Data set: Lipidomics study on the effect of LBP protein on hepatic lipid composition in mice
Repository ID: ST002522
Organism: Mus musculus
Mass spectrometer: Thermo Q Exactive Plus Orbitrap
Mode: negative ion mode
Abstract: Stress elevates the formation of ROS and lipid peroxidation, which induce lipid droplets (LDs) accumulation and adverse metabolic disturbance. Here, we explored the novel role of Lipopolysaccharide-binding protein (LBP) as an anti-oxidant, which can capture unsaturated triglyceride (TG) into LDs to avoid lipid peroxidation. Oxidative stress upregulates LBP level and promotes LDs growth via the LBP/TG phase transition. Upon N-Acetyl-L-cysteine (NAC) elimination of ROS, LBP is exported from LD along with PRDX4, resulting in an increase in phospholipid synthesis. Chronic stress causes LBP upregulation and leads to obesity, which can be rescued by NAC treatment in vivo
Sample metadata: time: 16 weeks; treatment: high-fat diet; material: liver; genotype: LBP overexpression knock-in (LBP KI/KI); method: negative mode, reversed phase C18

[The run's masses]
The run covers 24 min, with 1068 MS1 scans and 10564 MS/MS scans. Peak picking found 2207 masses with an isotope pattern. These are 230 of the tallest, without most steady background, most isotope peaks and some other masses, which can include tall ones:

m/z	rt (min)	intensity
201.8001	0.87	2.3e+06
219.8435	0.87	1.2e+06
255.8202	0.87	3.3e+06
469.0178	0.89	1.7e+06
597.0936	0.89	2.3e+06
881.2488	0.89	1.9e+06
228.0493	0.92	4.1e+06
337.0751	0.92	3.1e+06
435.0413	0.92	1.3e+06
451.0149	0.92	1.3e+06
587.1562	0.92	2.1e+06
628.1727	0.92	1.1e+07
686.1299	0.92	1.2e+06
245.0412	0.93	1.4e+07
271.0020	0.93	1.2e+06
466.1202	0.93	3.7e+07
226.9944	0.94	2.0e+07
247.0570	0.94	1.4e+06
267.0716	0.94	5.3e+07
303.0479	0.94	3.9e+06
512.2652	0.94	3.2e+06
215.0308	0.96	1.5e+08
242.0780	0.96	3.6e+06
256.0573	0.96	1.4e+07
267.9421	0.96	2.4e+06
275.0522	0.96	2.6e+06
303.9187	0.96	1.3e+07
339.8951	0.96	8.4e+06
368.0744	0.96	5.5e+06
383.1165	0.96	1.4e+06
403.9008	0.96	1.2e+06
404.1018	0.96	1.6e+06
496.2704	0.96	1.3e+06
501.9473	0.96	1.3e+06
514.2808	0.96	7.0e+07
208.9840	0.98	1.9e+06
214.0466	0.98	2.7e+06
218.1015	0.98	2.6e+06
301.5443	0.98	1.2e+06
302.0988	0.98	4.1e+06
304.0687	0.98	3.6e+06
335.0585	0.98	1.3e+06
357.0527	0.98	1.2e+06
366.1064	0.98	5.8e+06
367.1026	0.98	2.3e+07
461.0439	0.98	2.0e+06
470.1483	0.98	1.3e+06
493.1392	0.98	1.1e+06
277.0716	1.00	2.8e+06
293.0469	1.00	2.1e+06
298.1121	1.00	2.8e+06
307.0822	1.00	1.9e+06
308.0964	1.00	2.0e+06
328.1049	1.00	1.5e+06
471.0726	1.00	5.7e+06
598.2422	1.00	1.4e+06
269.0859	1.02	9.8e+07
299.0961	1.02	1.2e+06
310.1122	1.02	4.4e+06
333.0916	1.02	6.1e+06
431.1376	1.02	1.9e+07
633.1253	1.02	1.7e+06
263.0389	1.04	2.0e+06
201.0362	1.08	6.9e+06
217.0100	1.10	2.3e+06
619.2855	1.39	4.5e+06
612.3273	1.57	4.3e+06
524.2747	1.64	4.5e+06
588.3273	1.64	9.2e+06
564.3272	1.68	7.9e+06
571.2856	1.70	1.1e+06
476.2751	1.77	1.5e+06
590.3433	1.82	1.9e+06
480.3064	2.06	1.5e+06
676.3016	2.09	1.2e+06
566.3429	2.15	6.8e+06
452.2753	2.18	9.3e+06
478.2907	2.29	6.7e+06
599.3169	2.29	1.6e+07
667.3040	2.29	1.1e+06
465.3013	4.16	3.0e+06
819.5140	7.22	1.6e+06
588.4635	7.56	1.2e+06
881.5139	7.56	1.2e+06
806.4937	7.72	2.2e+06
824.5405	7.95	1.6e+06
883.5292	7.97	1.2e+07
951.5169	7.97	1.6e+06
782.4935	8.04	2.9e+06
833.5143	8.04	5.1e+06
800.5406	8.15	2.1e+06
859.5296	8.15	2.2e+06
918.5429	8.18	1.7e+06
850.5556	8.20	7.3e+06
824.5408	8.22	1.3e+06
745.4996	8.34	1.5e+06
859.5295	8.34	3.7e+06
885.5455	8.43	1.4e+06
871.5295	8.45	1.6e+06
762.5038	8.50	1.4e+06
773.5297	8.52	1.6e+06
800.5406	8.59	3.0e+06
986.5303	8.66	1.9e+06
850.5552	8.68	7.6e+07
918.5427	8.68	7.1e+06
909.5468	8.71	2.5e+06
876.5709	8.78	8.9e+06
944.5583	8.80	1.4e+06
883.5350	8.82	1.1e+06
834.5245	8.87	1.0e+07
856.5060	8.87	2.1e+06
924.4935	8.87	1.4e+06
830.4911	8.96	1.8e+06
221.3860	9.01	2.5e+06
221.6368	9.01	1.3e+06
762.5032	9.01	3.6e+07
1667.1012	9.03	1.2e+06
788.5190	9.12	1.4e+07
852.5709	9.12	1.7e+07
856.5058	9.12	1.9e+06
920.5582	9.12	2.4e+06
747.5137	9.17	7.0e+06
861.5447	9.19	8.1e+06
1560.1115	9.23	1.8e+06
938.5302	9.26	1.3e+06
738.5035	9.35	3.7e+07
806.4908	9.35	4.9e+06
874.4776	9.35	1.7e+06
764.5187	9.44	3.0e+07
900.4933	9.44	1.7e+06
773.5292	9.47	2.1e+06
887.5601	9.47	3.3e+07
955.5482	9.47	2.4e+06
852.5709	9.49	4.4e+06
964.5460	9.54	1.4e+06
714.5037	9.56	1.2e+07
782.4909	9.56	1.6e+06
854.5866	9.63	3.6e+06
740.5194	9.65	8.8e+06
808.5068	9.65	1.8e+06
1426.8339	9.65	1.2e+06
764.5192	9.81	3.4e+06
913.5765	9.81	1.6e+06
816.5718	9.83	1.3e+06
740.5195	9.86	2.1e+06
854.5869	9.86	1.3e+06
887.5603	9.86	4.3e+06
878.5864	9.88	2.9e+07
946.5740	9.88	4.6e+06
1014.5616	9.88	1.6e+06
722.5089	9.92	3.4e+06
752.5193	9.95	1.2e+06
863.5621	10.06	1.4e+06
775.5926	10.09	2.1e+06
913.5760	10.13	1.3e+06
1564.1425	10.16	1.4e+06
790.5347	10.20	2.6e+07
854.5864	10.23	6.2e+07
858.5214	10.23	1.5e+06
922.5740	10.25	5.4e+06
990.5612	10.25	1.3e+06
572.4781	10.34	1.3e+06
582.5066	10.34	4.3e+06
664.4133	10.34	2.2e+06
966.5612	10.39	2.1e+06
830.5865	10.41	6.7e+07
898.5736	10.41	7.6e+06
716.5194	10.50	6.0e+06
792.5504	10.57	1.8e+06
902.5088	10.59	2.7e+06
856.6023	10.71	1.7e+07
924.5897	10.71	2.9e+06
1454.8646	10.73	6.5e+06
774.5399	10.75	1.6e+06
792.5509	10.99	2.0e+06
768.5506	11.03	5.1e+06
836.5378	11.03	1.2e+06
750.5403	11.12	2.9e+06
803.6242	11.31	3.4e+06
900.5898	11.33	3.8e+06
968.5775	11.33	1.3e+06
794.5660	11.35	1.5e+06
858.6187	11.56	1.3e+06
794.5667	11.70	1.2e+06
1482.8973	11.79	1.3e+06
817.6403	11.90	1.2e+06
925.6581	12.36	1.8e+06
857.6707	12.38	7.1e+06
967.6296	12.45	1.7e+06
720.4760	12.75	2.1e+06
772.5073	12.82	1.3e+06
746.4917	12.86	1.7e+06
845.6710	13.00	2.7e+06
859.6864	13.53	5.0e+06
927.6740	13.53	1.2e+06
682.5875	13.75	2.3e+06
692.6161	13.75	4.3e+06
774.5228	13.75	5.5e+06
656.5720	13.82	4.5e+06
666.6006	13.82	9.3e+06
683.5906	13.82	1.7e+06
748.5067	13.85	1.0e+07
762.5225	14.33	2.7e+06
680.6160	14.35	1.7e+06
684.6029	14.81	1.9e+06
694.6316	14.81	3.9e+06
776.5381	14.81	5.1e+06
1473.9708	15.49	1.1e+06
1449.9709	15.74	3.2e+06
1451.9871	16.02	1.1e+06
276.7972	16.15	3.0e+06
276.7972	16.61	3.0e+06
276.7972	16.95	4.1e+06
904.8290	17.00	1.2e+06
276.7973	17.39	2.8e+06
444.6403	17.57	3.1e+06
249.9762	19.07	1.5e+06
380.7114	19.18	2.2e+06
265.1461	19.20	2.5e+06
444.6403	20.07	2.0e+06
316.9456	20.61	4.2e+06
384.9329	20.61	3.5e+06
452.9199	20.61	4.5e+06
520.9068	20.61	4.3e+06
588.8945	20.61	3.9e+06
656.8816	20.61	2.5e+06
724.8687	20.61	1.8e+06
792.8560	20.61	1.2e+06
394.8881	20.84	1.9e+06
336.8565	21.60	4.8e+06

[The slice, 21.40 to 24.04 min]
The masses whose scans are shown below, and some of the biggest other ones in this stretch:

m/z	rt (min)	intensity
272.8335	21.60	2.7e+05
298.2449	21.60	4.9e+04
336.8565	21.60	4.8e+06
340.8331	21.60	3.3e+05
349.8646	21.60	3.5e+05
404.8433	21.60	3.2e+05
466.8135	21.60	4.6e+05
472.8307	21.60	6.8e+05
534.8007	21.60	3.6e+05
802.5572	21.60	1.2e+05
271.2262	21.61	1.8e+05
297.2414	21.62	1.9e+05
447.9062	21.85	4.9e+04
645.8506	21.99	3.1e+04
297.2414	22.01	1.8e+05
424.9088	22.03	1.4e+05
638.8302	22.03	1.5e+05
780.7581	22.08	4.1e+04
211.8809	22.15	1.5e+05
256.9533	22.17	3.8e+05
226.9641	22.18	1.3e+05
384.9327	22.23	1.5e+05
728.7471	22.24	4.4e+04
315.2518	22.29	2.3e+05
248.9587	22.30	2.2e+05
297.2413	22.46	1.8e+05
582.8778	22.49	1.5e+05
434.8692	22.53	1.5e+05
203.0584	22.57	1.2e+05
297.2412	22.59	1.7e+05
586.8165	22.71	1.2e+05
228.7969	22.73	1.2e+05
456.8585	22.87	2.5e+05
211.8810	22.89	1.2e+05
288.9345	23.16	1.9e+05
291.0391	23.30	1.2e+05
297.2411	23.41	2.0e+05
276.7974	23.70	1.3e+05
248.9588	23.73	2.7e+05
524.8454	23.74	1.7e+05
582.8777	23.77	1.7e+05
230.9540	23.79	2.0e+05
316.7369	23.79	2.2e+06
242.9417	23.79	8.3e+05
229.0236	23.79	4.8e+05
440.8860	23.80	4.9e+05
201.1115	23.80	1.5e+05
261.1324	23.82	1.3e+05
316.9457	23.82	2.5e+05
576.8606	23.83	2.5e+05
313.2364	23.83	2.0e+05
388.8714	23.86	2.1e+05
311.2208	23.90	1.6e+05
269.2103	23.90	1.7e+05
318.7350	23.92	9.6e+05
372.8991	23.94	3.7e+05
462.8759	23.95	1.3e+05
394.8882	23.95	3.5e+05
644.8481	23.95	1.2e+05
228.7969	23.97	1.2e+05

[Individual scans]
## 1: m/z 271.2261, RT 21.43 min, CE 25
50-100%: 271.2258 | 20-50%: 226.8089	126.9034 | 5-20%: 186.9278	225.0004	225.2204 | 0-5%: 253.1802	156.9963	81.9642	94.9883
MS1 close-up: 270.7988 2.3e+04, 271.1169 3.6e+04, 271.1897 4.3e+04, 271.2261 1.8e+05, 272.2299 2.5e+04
Best ion formula, uncertain: C16H31O3-.

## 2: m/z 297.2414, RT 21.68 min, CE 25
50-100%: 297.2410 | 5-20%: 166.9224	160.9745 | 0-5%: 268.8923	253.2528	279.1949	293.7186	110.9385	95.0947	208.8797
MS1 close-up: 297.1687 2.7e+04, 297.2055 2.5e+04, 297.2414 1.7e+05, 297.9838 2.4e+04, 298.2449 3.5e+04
Ion formula C18H33O3-; adduct and structure open. A better scan would help confirm this.

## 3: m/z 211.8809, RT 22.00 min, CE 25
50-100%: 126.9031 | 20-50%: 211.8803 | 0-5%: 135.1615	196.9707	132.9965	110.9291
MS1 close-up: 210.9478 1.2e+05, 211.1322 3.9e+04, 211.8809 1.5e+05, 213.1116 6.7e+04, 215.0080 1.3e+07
Likely inorganic or metal-containing ion.

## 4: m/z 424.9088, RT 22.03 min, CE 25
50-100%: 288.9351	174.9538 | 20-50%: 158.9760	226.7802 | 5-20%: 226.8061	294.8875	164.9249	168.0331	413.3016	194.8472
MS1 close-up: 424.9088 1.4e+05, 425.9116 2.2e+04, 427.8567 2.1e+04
Likely inorganic or metal-containing ion.

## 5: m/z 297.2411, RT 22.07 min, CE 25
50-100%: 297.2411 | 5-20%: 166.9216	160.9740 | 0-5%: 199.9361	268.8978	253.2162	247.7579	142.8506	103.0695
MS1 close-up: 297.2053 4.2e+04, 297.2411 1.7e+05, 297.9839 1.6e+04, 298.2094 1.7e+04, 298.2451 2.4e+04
Likely inorganic or metal-containing ion. A better scan would help confirm this.

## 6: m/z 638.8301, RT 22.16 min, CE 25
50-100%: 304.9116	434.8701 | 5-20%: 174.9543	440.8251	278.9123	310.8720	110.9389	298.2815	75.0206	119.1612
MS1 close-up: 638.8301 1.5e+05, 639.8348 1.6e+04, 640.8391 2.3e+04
Likely inorganic or metal-containing ion.

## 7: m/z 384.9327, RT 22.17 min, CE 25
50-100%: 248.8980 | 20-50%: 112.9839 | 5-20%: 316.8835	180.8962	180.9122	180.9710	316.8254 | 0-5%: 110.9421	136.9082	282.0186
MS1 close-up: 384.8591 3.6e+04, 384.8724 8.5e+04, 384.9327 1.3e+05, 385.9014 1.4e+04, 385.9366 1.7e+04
Likely inorganic or metal-containing ion.

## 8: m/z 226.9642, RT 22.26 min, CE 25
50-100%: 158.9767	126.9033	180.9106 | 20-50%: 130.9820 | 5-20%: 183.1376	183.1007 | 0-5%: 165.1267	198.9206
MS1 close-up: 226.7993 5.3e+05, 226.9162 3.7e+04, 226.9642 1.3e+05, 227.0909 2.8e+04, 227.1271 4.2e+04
Likely inorganic or metal-containing ion. The spectrum may be mixed.

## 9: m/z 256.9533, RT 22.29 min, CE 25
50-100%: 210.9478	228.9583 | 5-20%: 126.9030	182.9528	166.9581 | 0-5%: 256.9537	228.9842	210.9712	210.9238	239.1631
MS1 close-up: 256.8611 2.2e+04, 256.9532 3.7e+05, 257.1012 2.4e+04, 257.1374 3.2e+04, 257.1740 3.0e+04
Likely inorganic or metal-containing ion.

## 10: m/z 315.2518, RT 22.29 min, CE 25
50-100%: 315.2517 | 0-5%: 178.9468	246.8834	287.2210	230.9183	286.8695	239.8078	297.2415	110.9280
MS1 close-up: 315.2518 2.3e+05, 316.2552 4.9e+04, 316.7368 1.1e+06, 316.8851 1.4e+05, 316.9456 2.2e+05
Best ion formula, uncertain: C18H35O4-. A better scan would help confirm this.

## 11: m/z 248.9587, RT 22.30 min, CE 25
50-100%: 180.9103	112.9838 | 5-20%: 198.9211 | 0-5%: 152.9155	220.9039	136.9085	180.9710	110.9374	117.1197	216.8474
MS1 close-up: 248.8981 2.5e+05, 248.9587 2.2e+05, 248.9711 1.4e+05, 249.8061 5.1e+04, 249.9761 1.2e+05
Likely inorganic or metal-containing ion. The spectrum may be mixed.

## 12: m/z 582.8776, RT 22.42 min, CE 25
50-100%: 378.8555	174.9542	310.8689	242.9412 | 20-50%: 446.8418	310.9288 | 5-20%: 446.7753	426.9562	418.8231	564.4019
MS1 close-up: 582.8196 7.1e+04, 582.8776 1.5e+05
Likely inorganic or metal-containing ion.

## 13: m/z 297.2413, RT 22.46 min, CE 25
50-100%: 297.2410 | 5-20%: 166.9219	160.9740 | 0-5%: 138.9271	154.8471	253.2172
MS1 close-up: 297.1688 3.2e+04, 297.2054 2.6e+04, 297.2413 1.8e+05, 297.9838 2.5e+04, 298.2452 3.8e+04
Ion formula C18H33O3-; adduct and structure open. A better scan would help confirm this.

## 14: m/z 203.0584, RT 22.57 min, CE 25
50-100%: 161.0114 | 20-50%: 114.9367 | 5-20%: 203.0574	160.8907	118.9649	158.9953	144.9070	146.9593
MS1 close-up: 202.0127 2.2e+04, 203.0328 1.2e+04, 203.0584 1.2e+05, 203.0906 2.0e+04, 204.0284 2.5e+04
Mass differences fit C3H6 to 161.0114. Candidate ion formulas, none certain: C8H12ClN2O2-, score 0.08. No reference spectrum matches.

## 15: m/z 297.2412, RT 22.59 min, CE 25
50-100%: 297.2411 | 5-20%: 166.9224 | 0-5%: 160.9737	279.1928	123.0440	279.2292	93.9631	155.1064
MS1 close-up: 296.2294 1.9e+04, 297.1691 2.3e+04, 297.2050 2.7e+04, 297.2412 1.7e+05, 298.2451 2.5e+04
Best ion formula, uncertain: C18H33O3-. A better scan would help confirm this.

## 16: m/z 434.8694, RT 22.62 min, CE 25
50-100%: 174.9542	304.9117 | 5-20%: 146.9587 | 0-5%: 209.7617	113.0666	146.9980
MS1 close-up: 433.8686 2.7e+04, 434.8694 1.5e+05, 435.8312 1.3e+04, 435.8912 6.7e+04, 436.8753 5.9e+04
Likely inorganic or metal-containing ion.

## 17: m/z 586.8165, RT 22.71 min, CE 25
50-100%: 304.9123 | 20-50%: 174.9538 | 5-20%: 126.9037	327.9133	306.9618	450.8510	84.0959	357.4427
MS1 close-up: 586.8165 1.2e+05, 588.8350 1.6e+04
Likely inorganic or metal-containing ion.

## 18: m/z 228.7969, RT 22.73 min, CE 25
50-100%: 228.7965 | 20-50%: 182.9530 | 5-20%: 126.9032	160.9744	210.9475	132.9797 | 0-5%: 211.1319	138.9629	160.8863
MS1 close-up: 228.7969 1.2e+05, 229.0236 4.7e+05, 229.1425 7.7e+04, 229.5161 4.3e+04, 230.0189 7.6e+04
Likely inorganic or metal-containing ion. The spectrum may be mixed.

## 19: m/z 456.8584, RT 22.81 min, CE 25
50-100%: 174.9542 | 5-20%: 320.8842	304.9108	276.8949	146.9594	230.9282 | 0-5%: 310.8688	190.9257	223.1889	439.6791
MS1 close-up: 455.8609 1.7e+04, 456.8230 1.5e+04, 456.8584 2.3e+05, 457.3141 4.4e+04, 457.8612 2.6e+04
Likely inorganic or metal-containing ion.

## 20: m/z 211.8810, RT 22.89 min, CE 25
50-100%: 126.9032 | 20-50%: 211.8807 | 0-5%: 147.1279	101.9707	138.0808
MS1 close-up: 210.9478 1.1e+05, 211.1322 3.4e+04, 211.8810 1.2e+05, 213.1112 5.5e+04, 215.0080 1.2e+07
Likely inorganic or metal-containing ion.

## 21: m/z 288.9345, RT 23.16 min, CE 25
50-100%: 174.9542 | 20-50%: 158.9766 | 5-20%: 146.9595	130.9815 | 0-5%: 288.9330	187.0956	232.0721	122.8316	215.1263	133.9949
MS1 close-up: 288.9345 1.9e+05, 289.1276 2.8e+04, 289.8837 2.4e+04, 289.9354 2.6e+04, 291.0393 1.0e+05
Likely inorganic or metal-containing ion.

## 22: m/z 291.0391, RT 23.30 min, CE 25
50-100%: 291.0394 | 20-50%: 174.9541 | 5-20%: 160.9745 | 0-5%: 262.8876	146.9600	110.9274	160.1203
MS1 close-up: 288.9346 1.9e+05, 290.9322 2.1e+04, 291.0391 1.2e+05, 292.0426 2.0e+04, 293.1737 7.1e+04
Likely inorganic or metal-containing ion.

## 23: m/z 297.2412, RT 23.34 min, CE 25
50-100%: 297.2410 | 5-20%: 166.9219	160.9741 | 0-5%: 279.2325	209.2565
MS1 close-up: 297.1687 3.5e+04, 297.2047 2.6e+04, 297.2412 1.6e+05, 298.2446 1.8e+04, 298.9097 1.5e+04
Likely inorganic or metal-containing ion. A better scan would help confirm this.

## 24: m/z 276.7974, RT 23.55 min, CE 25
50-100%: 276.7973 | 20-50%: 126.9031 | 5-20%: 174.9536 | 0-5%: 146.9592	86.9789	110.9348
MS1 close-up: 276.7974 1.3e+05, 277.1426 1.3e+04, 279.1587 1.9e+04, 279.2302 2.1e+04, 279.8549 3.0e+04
Likely inorganic or metal-containing ion. A better scan would help confirm this.

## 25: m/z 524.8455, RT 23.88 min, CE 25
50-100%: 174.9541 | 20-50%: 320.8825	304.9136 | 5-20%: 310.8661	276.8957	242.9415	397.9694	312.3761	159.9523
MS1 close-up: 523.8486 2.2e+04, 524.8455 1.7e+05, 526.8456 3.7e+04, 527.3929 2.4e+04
Likely inorganic or metal-containing ion.

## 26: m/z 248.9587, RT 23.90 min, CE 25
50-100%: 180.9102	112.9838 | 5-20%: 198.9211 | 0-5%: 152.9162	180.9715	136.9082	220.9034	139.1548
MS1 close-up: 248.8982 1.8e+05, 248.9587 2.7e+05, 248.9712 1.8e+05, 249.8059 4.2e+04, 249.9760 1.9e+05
Likely inorganic or metal-containing ion. The spectrum may be mixed.

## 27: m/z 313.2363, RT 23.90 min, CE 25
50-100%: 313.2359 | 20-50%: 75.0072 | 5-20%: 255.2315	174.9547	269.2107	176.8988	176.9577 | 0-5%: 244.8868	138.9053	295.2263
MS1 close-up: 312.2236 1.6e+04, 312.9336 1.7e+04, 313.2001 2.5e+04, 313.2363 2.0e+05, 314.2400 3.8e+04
Best ion formula, uncertain: C18H33O4-.
Annotated peaks:
75.0072 C2H3O3-
255.2315 C16H31O2- (C2H2O2 lost)
269.2107 C16H29O3- (C2H4O lost)
295.2263 C18H31O3- (H2O lost)
313.2359 precursor

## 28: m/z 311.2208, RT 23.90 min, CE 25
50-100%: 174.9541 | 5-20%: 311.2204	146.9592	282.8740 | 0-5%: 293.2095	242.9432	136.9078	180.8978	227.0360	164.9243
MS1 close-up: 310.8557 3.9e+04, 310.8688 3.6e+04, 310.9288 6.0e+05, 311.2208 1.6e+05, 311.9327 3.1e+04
Best ion formula, uncertain: C18H31O4-. This spectrum alone may not be enough to confirm it. Much of the strong signal is not assigned to this ion. The spectrum may be mixed.

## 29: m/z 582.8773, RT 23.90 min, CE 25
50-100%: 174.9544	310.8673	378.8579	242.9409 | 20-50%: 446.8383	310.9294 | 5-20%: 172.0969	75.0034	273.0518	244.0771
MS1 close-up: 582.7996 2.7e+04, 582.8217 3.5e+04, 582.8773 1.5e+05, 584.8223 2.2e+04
Likely inorganic or metal-containing ion.

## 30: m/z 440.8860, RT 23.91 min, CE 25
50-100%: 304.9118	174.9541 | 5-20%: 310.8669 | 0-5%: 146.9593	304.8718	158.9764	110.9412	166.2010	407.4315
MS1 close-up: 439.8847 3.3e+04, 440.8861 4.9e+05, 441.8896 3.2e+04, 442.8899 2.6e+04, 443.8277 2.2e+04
Likely inorganic or metal-containing ion. A better scan would help confirm this.

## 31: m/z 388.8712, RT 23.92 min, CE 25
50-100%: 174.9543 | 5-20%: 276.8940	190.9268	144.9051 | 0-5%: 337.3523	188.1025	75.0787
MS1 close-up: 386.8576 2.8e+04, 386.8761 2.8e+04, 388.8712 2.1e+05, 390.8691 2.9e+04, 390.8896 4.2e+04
Likely inorganic or metal-containing ion.

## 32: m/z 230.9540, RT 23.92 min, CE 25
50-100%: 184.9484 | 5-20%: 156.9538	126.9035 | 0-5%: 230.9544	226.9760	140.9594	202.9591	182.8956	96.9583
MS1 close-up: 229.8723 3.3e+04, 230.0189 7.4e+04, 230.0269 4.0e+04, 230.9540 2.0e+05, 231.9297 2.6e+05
Likely inorganic or metal-containing ion.

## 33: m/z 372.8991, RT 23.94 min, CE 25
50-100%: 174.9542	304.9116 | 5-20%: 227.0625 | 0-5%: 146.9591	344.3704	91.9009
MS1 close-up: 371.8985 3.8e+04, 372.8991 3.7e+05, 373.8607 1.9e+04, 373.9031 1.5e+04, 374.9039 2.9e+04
Likely inorganic or metal-containing ion.

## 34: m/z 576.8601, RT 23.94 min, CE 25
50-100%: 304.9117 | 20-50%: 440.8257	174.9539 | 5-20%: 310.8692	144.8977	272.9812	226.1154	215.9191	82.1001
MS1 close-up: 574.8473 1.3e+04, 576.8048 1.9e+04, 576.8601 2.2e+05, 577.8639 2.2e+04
Likely inorganic or metal-containing ion.

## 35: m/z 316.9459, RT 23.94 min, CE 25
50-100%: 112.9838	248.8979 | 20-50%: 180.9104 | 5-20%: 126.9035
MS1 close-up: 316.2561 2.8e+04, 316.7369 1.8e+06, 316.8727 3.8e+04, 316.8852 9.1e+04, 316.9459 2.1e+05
Likely inorganic or metal-containing ion. The spectrum may be mixed.

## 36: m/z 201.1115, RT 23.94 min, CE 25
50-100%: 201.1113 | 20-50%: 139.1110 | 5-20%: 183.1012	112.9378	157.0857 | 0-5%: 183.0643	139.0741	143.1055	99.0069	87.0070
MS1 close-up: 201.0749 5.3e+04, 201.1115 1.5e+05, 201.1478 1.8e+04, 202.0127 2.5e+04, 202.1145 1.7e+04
Best ion formula, uncertain: C10H17O4-.
Annotated peaks:
139.1110 C9H15O- (CH2O3 lost)
157.0857 C8H13O3- (C2H4O lost)
183.1012 C10H15O3- (H2O lost)
201.1113 precursor

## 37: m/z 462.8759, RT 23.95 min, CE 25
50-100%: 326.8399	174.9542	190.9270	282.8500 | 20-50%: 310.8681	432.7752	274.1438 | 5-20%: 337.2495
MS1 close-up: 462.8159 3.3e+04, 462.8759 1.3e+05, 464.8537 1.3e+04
Likely inorganic or metal-containing ion.

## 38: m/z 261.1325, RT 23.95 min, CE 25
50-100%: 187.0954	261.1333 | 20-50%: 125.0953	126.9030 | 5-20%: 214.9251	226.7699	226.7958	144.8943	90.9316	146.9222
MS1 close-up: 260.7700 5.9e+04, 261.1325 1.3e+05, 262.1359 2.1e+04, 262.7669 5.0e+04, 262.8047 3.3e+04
Best ion formula, uncertain: C12H21O6-. A better scan would help confirm this.
Annotated peaks:
125.0953 C8H13O-
187.0954 C9H15O4- (C3H6O2 lost)
261.1333 precursor

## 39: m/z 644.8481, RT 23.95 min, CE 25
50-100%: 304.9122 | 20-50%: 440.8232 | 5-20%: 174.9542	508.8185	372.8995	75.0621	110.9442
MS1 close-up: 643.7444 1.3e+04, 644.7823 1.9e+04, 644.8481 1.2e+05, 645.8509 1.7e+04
Likely inorganic or metal-containing ion.

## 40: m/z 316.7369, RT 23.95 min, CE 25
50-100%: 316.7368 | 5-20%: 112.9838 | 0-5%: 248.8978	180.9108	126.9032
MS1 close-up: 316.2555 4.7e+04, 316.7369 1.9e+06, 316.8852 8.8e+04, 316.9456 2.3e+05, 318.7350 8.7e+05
Likely inorganic or metal-containing ion.

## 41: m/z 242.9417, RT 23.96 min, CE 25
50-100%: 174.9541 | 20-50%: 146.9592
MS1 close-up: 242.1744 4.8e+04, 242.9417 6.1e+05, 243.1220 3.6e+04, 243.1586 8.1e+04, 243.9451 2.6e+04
Likely inorganic or metal-containing ion. A better scan would help confirm this.

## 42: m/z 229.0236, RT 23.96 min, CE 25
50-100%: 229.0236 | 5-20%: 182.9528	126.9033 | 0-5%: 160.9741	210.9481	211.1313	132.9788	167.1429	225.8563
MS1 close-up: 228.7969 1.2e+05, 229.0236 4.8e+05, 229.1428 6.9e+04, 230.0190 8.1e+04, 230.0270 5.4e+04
Likely inorganic or metal-containing ion.

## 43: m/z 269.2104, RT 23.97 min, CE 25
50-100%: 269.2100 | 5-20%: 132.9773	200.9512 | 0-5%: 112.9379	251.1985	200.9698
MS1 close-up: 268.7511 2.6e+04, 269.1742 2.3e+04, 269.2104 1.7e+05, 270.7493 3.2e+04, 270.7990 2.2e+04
Best ion formula, uncertain: C16H29O3-. A better scan would help confirm this.

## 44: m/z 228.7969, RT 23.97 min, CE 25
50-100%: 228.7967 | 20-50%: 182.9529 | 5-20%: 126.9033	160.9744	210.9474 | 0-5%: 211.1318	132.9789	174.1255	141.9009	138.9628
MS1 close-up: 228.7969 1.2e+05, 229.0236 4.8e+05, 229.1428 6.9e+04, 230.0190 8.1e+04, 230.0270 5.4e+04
Likely inorganic or metal-containing ion. The spectrum may be mixed.

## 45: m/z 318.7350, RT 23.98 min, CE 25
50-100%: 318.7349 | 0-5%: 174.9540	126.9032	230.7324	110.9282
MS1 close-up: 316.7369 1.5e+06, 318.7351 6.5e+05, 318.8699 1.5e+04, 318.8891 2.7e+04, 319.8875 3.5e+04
Likely inorganic or metal-containing ion.

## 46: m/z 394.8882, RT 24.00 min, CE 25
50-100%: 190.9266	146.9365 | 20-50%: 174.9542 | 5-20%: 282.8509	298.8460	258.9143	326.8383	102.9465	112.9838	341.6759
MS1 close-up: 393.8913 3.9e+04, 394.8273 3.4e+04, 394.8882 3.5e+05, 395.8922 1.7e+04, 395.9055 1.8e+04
Likely inorganic or metal-containing ion.

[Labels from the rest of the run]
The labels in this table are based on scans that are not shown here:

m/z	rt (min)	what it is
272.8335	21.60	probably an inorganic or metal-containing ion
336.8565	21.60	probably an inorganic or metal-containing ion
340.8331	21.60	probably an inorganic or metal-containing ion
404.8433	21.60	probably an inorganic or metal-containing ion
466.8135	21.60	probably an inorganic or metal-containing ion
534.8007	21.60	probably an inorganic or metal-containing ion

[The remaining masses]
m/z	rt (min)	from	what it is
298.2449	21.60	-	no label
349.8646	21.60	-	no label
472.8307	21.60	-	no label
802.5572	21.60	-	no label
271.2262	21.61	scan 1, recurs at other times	tentatively C16H31O3- (perhaps background, or a peak's tail)
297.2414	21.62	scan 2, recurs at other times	probably C18H33O3- (perhaps background, or a peak's tail)
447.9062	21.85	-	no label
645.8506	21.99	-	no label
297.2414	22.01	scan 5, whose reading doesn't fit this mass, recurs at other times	no label (perhaps background, or a peak's tail)
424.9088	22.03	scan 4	probably an inorganic or metal-containing ion
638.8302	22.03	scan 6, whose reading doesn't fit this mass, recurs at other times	no label (perhaps background, or a peak's tail)
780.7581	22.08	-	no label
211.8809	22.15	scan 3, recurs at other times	probably an inorganic or metal-containing ion (perhaps background, or a peak's tail)
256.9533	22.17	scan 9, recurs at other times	probably an inorganic or metal-containing ion (perhaps background, or a peak's tail)
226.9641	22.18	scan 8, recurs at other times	probably an inorganic or metal-containing ion (perhaps background, or a peak's tail)
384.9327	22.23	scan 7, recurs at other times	probably an inorganic or metal-containing ion (perhaps background, or a peak's tail)
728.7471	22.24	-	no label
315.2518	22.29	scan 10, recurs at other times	tentatively C18H35O4- (perhaps background, or a peak's tail)
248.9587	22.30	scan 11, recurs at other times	probably an inorganic or metal-containing ion (perhaps background, or a peak's tail)
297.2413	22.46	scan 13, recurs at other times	probably C18H33O3- (perhaps background, or a peak's tail)
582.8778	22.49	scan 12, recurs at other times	probably an inorganic or metal-containing ion (perhaps background, or a peak's tail)
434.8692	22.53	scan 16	probably an inorganic or metal-containing ion
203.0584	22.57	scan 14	no label
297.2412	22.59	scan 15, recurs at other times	tentatively C18H33O3- (perhaps background, or a peak's tail)
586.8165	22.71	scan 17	probably an inorganic or metal-containing ion
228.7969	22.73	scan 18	probably an inorganic or metal-containing ion
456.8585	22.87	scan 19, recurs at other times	probably an inorganic or metal-containing ion (perhaps background, or a peak's tail)
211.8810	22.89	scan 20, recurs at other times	probably an inorganic or metal-containing ion (perhaps background, or a peak's tail)
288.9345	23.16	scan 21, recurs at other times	probably an inorganic or metal-containing ion (perhaps background, or a peak's tail)
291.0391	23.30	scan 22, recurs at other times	probably an inorganic or metal-containing ion (perhaps background, or a peak's tail)
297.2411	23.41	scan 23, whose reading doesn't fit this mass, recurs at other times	no label (perhaps background, or a peak's tail)
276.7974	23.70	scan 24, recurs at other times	probably an inorganic or metal-containing ion (perhaps background, or a peak's tail)
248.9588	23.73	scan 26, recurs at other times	probably an inorganic or metal-containing ion (perhaps background, or a peak's tail)
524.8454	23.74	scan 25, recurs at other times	probably an inorganic or metal-containing ion (perhaps background, or a peak's tail)
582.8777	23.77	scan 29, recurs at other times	probably an inorganic or metal-containing ion (perhaps background, or a peak's tail)
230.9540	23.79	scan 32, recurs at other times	probably an inorganic or metal-containing ion (perhaps background, or a peak's tail)
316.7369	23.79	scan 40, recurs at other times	probably an inorganic or metal-containing ion (perhaps background, or a peak's tail)
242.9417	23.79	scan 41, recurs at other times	probably an inorganic or metal-containing ion (perhaps background, or a peak's tail)
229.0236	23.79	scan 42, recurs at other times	probably an inorganic or metal-containing ion (perhaps background, or a peak's tail)
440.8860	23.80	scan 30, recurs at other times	probably an inorganic or metal-containing ion (perhaps background, or a peak's tail)
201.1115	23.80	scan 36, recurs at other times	tentatively C10H17O4- (perhaps background, or a peak's tail)
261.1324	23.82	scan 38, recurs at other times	tentatively C12H21O6- (perhaps background, or a peak's tail)
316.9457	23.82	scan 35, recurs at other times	probably an inorganic or metal-containing ion (perhaps background, or a peak's tail)
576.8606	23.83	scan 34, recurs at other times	probably an inorganic or metal-containing ion (perhaps background, or a peak's tail)
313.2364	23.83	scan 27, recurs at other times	tentatively C18H33O4- (perhaps background, or a peak's tail)
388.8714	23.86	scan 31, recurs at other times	probably an inorganic or metal-containing ion (perhaps background, or a peak's tail)
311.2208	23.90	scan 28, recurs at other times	tentatively C18H31O4- (the spectrum may be mixed) (perhaps background, or a peak's tail)
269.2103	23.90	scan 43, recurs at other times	tentatively C16H29O3- (perhaps background, or a peak's tail)
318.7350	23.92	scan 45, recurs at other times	probably an inorganic or metal-containing ion (perhaps background, or a peak's tail)
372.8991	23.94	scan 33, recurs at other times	probably an inorganic or metal-containing ion (perhaps background, or a peak's tail)
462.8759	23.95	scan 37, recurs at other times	probably an inorganic or metal-containing ion (perhaps background, or a peak's tail)
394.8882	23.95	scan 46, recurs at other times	probably an inorganic or metal-containing ion (perhaps background, or a peak's tail)
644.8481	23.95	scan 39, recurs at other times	probably an inorganic or metal-containing ion (perhaps background, or a peak's tail)
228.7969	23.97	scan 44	probably an inorganic or metal-containing ion